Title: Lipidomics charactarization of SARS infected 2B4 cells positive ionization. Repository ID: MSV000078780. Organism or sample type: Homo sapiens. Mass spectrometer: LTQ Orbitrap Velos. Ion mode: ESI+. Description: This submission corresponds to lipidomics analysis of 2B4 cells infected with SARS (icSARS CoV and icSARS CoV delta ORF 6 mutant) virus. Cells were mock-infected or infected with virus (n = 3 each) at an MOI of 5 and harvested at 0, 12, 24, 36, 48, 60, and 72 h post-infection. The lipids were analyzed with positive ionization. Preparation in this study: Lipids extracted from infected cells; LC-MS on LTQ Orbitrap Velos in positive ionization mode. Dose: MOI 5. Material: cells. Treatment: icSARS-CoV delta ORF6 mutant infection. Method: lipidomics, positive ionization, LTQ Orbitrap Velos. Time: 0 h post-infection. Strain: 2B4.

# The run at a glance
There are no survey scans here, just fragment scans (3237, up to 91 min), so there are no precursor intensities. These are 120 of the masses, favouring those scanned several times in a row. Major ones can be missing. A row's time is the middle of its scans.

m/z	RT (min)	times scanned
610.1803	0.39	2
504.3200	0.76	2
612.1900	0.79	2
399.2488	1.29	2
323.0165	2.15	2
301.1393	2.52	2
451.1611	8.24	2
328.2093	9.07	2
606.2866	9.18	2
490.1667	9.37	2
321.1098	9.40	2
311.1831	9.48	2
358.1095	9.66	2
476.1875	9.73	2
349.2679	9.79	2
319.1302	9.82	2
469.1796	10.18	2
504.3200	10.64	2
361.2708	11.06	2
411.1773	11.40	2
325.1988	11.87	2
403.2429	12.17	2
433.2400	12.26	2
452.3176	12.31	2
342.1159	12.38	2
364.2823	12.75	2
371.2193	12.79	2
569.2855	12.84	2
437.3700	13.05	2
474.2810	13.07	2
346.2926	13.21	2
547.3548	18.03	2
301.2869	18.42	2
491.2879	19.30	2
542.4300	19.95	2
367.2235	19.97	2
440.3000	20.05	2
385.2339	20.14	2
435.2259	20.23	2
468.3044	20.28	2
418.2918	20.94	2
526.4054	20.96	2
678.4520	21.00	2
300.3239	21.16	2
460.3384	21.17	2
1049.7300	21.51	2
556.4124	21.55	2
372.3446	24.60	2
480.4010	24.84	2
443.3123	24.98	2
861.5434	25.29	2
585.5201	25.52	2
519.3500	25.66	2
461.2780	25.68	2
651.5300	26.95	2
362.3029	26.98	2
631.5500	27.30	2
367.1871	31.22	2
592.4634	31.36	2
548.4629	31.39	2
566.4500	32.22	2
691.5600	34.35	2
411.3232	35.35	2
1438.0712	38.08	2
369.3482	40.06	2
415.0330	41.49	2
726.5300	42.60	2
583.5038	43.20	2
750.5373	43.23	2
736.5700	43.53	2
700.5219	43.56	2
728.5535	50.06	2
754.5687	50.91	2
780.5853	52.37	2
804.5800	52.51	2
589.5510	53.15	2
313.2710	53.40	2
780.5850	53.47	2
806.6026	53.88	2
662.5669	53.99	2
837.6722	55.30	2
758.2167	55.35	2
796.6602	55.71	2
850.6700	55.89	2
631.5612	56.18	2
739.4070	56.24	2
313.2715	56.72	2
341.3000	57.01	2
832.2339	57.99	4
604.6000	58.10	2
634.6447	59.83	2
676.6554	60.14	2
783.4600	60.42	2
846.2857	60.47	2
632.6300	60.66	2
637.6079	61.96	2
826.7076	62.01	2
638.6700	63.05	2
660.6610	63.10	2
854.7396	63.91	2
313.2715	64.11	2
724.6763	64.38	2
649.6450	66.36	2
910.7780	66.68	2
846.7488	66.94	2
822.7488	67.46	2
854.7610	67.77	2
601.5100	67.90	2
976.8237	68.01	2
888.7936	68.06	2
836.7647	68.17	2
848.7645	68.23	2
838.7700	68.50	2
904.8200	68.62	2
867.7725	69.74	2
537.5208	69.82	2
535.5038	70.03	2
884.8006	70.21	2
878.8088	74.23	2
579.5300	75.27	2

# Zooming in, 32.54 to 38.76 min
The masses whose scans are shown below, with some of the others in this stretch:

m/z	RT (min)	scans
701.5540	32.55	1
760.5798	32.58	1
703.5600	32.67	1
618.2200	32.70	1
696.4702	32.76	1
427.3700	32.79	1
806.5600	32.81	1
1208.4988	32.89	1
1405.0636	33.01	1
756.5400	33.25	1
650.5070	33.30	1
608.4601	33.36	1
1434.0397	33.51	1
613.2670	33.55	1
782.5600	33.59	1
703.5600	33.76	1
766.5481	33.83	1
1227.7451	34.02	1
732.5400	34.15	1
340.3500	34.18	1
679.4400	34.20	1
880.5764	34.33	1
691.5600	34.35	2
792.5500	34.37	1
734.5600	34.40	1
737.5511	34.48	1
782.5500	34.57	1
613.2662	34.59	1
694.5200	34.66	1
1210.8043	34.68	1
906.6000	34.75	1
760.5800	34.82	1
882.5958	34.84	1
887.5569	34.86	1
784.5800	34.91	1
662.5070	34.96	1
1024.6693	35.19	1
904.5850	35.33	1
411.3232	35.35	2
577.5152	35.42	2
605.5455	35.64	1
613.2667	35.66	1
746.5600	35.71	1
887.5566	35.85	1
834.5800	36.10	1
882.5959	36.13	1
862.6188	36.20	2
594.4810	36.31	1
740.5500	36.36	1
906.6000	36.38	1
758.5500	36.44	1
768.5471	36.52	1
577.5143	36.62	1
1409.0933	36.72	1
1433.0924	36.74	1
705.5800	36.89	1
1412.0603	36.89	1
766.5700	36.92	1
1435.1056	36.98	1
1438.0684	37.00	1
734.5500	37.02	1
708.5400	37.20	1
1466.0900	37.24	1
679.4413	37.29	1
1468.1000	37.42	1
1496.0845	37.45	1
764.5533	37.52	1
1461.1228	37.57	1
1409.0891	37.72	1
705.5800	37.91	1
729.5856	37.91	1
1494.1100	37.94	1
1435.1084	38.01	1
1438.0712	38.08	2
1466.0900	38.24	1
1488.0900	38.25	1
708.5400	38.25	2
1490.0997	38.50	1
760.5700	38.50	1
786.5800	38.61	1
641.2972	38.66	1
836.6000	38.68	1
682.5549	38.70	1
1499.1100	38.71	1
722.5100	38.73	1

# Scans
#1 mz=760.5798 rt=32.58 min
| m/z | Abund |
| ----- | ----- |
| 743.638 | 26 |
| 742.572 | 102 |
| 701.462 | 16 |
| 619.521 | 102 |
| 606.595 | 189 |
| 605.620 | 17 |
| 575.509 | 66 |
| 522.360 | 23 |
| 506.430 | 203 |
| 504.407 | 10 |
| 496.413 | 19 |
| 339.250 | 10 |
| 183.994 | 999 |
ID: Ion formula C42H83NO8P+; adduct and structure open. Class: Glycerophospholipids.
Peak assignments:
- 506.430 C28H61NO4P+
- 742.572 C42H81NO7P+ (loss of H2O)

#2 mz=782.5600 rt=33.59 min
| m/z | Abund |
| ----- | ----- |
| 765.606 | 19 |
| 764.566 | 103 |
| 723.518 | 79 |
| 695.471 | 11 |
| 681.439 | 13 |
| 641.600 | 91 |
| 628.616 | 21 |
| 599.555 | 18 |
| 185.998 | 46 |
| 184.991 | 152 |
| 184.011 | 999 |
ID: Ion formula probably C42H82NNaO8P+. This ion alone may not settle the call.

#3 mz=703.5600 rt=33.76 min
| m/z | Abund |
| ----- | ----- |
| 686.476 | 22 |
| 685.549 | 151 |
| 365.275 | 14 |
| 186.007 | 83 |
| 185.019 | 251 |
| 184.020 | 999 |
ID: Precursor loses H2O to 685.549. Formula candidates: C39H79N2O6S+, score 0.08. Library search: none.

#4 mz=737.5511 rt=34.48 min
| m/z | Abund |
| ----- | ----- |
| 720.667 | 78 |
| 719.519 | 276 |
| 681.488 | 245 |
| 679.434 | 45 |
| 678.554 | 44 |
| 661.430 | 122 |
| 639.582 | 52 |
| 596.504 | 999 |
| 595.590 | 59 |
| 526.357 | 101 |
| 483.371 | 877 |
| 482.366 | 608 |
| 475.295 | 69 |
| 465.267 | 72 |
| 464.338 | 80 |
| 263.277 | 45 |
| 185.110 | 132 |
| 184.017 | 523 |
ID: Ion formula probably C42H78N2O6P+. This scan alone may not settle the call.

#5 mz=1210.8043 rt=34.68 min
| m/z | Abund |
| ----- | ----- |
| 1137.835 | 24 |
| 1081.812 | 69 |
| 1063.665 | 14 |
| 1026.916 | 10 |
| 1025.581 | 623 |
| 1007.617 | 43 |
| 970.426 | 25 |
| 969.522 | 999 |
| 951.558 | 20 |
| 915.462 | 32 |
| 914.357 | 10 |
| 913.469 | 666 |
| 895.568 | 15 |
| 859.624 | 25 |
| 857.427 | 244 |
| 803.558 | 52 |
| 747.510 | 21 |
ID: Ion formula probably C61H109N11NaO12+. This scan alone may not settle the call.

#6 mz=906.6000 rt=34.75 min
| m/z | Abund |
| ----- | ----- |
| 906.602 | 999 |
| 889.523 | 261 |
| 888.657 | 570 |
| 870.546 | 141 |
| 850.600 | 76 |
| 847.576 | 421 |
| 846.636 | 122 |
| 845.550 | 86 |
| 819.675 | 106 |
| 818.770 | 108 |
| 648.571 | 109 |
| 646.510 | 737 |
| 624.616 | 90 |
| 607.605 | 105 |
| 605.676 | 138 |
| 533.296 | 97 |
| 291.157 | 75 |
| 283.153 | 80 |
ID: Ion formula probably C47H89NO13P+.

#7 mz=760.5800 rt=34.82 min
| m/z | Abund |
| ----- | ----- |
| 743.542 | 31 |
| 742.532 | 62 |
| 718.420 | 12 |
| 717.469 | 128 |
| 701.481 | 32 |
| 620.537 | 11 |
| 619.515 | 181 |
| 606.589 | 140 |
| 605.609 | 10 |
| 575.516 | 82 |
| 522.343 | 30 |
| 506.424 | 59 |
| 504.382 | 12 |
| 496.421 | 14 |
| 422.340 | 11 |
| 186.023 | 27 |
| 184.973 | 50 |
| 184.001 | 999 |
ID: Ion formula C42H83NO8P+; adduct and structure open. This scan alone may not settle the call.

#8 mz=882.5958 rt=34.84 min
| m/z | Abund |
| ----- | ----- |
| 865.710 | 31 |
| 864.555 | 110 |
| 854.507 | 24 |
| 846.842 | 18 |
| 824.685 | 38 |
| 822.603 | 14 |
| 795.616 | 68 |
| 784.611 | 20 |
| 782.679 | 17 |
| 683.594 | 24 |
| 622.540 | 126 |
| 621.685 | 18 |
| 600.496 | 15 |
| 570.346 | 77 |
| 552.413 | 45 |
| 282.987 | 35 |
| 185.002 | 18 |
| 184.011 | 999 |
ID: Ion formula probably C52H85NO8P+. This scan alone may not settle the call.
Peak assignments:
- 552.413 C32H59NO4P+

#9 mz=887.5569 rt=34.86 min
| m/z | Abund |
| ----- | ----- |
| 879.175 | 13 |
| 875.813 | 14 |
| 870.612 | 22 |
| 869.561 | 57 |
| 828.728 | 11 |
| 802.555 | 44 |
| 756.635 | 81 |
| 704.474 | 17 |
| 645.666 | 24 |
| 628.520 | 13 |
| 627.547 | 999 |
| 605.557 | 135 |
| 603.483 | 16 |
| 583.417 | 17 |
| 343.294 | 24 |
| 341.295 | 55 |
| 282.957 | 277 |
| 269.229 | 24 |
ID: Ion formula C45H85NaO13P+; adduct and structure open. This scan alone may not settle the call.

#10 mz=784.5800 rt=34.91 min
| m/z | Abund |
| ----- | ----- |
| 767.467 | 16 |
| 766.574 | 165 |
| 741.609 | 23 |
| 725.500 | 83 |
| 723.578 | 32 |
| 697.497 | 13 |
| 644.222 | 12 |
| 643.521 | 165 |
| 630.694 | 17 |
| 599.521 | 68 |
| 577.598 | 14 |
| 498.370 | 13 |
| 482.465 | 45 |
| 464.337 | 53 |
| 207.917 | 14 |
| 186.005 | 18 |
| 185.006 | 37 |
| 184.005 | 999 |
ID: Ion formula probably C44H83NO8P+. This scan alone may not settle the call. Much of the strong signal is not assigned to this ion.

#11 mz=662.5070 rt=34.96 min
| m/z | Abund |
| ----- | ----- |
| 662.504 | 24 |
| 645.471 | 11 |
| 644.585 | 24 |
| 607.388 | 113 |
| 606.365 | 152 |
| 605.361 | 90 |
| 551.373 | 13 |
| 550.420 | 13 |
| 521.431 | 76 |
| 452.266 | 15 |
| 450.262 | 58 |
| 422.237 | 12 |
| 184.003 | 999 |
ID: Ion formula probably C36H73NO7P+. This scan alone may not settle the call.

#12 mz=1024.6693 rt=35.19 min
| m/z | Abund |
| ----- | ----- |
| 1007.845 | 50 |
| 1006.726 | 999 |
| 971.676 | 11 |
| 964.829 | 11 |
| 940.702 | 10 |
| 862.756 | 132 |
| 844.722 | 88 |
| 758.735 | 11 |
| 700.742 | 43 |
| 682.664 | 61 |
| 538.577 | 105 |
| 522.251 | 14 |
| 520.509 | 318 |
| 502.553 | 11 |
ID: Ion formula probably C52H98NO18+. Much of the strong signal is not assigned to this ion.

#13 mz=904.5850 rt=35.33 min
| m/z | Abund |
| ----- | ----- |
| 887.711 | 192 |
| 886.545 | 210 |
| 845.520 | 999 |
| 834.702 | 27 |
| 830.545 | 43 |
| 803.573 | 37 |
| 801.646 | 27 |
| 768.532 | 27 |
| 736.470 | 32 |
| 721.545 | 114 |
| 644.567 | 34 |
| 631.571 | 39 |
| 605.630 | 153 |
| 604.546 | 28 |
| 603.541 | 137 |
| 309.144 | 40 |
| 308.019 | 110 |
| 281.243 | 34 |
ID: Ion formula probably C47H87NO13P+. This scan alone may not settle the call.

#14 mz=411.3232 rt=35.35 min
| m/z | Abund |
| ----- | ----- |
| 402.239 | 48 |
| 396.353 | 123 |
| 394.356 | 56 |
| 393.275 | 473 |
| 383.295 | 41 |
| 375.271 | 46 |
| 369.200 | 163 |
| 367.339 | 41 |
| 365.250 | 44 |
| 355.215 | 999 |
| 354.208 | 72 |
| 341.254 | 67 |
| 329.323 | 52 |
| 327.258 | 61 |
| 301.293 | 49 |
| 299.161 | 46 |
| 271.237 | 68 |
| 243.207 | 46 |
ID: Ion formula probably C28H43O2+. This scan alone may not settle the call.

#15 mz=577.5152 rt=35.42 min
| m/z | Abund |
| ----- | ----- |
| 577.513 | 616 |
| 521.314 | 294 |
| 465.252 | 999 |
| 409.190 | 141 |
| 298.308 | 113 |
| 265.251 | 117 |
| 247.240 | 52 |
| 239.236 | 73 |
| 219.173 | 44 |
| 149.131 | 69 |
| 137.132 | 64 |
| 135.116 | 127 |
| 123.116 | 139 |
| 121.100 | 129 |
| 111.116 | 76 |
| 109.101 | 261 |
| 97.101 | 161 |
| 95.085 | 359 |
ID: Ion formula probably C37H69O4+.

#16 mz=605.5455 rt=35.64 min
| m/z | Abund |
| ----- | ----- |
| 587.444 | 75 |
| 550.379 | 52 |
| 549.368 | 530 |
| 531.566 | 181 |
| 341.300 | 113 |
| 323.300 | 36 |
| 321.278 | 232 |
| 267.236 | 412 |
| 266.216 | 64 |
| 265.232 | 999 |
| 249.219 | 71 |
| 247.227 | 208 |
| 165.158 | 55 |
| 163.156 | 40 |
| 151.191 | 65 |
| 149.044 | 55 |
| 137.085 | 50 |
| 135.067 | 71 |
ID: Ion formula probably C39H73O4+. This scan alone may not settle the call.

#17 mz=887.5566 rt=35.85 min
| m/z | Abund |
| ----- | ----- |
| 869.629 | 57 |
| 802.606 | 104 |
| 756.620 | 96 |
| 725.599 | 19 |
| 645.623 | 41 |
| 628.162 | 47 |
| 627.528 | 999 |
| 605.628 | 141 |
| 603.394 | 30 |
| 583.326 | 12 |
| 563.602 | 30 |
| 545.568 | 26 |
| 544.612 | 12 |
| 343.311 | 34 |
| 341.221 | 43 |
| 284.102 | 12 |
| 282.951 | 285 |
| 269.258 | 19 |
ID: Probably PI 38:4, C47H83O13P, as [M+H]+.
Peak assignments:
- 341.221 C19H34O3P+
- 627.528 C41H71O4+

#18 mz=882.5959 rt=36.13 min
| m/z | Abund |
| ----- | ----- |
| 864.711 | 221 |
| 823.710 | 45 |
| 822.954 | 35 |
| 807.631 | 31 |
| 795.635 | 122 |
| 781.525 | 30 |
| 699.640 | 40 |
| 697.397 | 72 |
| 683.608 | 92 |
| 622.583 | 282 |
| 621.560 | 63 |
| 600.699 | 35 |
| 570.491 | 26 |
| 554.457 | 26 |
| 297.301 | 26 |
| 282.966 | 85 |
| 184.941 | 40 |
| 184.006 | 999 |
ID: Ion formula probably C52H85NO8P+. This scan alone may not settle the call.
Peak assignments:
- 683.608 C49H79O+

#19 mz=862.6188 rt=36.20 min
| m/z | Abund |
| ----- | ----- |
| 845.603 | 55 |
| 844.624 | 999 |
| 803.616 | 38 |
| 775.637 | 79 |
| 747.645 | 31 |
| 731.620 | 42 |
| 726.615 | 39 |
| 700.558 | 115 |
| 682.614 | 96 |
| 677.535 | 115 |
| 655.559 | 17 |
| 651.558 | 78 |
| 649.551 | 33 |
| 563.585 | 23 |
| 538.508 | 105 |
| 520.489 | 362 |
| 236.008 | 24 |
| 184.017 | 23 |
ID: Ion formula probably C46H88NO13+. This scan alone may not settle the call. Much of the strong signal is not assigned to this ion.

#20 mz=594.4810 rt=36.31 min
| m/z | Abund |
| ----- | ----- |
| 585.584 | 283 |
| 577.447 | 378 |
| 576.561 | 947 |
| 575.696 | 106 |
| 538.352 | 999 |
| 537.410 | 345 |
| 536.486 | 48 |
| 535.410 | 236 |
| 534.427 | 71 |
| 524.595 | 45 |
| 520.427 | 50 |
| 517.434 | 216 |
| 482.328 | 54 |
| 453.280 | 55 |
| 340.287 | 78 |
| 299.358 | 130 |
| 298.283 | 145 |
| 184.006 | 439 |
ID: Ion formula C32H69NO6P+; adduct and structure open. This scan alone may not settle the call.

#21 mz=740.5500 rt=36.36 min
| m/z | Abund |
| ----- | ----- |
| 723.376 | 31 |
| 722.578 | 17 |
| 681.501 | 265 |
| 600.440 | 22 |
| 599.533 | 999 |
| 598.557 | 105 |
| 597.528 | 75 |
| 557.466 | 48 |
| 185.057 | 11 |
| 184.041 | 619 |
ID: Ion formula probably C42H79NO7P+. This scan alone may not settle the call.

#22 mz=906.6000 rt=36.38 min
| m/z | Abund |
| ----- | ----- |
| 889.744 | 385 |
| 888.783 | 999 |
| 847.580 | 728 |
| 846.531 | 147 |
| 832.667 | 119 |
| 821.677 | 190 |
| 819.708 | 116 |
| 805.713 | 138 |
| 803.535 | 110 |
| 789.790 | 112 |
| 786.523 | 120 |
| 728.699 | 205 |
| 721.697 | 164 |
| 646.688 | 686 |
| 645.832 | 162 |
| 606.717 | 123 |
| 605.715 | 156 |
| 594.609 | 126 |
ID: Ion formula probably C47H89NO13P+. Much of the strong signal is not assigned to this ion.

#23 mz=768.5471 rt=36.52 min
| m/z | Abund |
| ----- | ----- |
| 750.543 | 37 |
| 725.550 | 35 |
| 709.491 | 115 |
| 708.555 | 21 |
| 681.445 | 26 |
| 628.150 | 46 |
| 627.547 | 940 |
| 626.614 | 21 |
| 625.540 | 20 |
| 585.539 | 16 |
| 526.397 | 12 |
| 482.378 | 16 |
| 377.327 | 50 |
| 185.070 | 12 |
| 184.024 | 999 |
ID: Ion formula probably C43H79NO8P+.
Peak assignments:
- 184.024 C7H6NO5+

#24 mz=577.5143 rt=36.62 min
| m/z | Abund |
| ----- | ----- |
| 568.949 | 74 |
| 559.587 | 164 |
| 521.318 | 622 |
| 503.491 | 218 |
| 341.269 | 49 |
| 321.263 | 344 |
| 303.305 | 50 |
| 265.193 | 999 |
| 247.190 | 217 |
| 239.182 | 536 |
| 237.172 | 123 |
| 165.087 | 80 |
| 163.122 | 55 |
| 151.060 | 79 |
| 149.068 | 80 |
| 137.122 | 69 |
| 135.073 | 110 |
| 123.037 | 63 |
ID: Ion formula C37H69O4+; adduct and structure open. This scan alone may not settle the call.

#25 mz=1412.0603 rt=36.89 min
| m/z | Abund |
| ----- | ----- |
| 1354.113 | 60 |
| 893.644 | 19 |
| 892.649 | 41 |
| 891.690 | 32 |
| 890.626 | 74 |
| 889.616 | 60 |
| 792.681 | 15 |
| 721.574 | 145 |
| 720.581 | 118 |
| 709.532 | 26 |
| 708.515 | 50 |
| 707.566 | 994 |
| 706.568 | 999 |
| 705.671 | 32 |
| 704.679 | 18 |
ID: Ion formula probably C76H153N2O16P2+. This ion alone may not settle the call. Much of the strong signal is not assigned to this ion.

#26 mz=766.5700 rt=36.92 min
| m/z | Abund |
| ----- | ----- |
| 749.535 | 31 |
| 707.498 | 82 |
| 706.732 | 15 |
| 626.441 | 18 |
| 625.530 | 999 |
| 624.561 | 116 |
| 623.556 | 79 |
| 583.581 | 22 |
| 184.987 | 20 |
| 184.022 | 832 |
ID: Ion formula probably C44H81NO7P+. This scan alone may not settle the call.
Peak assignments:
- 707.498 C41H72O7P+ (loss of C3H9N)

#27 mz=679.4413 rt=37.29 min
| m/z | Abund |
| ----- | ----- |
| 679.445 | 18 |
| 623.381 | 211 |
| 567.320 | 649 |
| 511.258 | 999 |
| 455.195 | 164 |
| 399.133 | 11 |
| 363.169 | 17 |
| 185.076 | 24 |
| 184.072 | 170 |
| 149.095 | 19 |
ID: Likely formula C42H63O5P ([M+H]+, ion C42H64O5P+). Class: Organic phosphoric acids and derivatives.
Peak assignments:
- 455.195 C26H32O5P+
- 511.258 C30H40O5P+
- 567.320 C34H48O5P+
- 623.381 C38H56O5P+ (loss of C4H8)
- 679.445 precursor

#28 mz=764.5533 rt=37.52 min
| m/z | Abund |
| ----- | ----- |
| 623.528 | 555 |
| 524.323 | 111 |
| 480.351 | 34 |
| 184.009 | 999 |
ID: Ion formula probably C44H79NO7P+. This scan alone may not settle the call.

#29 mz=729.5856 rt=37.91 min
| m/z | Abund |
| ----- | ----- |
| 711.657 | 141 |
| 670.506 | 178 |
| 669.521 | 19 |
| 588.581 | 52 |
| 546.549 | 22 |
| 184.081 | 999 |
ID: Ion formula probably C41H82N2O6P+. This scan alone may not settle the call.

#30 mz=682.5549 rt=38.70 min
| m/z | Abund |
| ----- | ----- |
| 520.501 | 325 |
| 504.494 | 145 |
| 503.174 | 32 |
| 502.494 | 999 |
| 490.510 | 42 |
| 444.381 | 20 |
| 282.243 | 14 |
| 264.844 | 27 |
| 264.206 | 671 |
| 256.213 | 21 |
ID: Likely inorganic or metal-containing ion. This scan alone may not settle the call.

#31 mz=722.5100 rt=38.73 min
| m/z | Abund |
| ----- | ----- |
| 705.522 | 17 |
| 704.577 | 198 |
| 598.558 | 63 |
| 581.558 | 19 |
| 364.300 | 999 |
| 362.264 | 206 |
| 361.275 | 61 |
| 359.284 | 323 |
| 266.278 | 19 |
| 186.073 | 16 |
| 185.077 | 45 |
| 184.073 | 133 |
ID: Ion formula probably C41H73NO7P+. This scan alone may not settle the call.

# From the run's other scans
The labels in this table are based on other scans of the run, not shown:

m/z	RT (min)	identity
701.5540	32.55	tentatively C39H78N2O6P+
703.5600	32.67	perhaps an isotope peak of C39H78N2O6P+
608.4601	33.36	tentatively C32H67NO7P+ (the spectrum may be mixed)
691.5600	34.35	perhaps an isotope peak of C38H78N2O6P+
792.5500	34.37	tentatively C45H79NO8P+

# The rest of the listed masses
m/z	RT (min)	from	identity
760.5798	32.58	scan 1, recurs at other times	C42H83NO8P+ (perhaps background, or a peak's tail)
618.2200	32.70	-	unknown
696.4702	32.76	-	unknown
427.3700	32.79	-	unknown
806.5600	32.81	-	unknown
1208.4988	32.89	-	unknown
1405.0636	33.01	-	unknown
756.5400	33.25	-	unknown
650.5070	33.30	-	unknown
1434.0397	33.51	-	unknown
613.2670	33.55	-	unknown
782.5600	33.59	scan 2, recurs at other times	tentatively C42H82NNaO8P+ (perhaps background, or a peak's tail)
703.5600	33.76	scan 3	unknown
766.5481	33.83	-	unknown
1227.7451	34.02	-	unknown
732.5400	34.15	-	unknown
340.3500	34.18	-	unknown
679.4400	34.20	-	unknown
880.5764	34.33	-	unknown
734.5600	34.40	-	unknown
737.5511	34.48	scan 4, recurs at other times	tentatively C42H78N2O6P+ (perhaps background, or a peak's tail)
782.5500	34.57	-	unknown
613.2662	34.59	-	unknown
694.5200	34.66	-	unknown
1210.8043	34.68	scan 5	tentatively C61H109N11NaO12+
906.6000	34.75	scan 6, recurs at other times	tentatively C47H89NO13P+ (perhaps background, or a peak's tail)
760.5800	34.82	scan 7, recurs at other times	probably C42H83NO8P+ (perhaps background, or a peak's tail)
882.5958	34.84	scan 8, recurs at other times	tentatively C52H85NO8P+ (perhaps background, or a peak's tail)
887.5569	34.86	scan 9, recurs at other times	probably C45H85NaO13P+ (perhaps background, or a peak's tail)
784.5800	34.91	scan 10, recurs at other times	tentatively C44H83NO8P+ (the spectrum may be mixed) (perhaps background, or a peak's tail)
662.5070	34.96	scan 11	tentatively C36H73NO7P+
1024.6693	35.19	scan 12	tentatively C52H98NO18+ (the spectrum may be mixed)
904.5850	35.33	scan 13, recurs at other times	tentatively C47H87NO13P+ (perhaps background, or a peak's tail)
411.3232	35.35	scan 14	tentatively C28H43O2+
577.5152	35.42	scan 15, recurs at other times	tentatively C37H69O4+ (perhaps background, or a peak's tail)
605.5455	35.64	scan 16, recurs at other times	tentatively C39H73O4+ (perhaps background, or a peak's tail)
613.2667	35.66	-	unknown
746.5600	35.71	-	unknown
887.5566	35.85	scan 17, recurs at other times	likely PI 38:4, C47H83O13P [M+H]+ (perhaps background, or a peak's tail)
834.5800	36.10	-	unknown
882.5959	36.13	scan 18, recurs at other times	tentatively C52H85NO8P+ (perhaps background, or a peak's tail)
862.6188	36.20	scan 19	tentatively C46H88NO13+ (the spectrum may be mixed)
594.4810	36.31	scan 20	probably C32H69NO6P+
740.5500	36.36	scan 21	tentatively C42H79NO7P+
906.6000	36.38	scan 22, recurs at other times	tentatively C47H89NO13P+ (the spectrum may be mixed) (perhaps background, or a peak's tail)
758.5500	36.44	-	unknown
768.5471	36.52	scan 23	tentatively C43H79NO8P+
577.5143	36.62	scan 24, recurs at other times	probably C37H69O4+ (perhaps background, or a peak's tail)
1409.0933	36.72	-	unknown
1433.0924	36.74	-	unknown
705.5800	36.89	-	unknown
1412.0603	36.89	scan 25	tentatively C76H153N2O16P2+ (the spectrum may be mixed)
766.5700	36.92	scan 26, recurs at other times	tentatively C44H81NO7P+ (perhaps background, or a peak's tail)
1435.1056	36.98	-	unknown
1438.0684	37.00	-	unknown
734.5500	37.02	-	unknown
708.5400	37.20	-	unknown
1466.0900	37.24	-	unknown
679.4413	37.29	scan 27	probably C42H63O5P [M+H]+
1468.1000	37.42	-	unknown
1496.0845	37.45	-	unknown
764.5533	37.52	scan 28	tentatively C44H79NO7P+
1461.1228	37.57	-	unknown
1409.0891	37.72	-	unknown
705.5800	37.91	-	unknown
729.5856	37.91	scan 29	tentatively C41H82N2O6P+
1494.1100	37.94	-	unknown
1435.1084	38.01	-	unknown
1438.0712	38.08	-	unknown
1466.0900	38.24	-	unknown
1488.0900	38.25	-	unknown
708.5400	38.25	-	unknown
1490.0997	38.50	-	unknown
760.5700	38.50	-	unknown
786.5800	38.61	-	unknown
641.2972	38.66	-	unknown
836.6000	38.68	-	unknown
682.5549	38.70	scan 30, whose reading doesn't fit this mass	unknown
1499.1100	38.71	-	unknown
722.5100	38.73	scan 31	tentatively C41H73NO7P+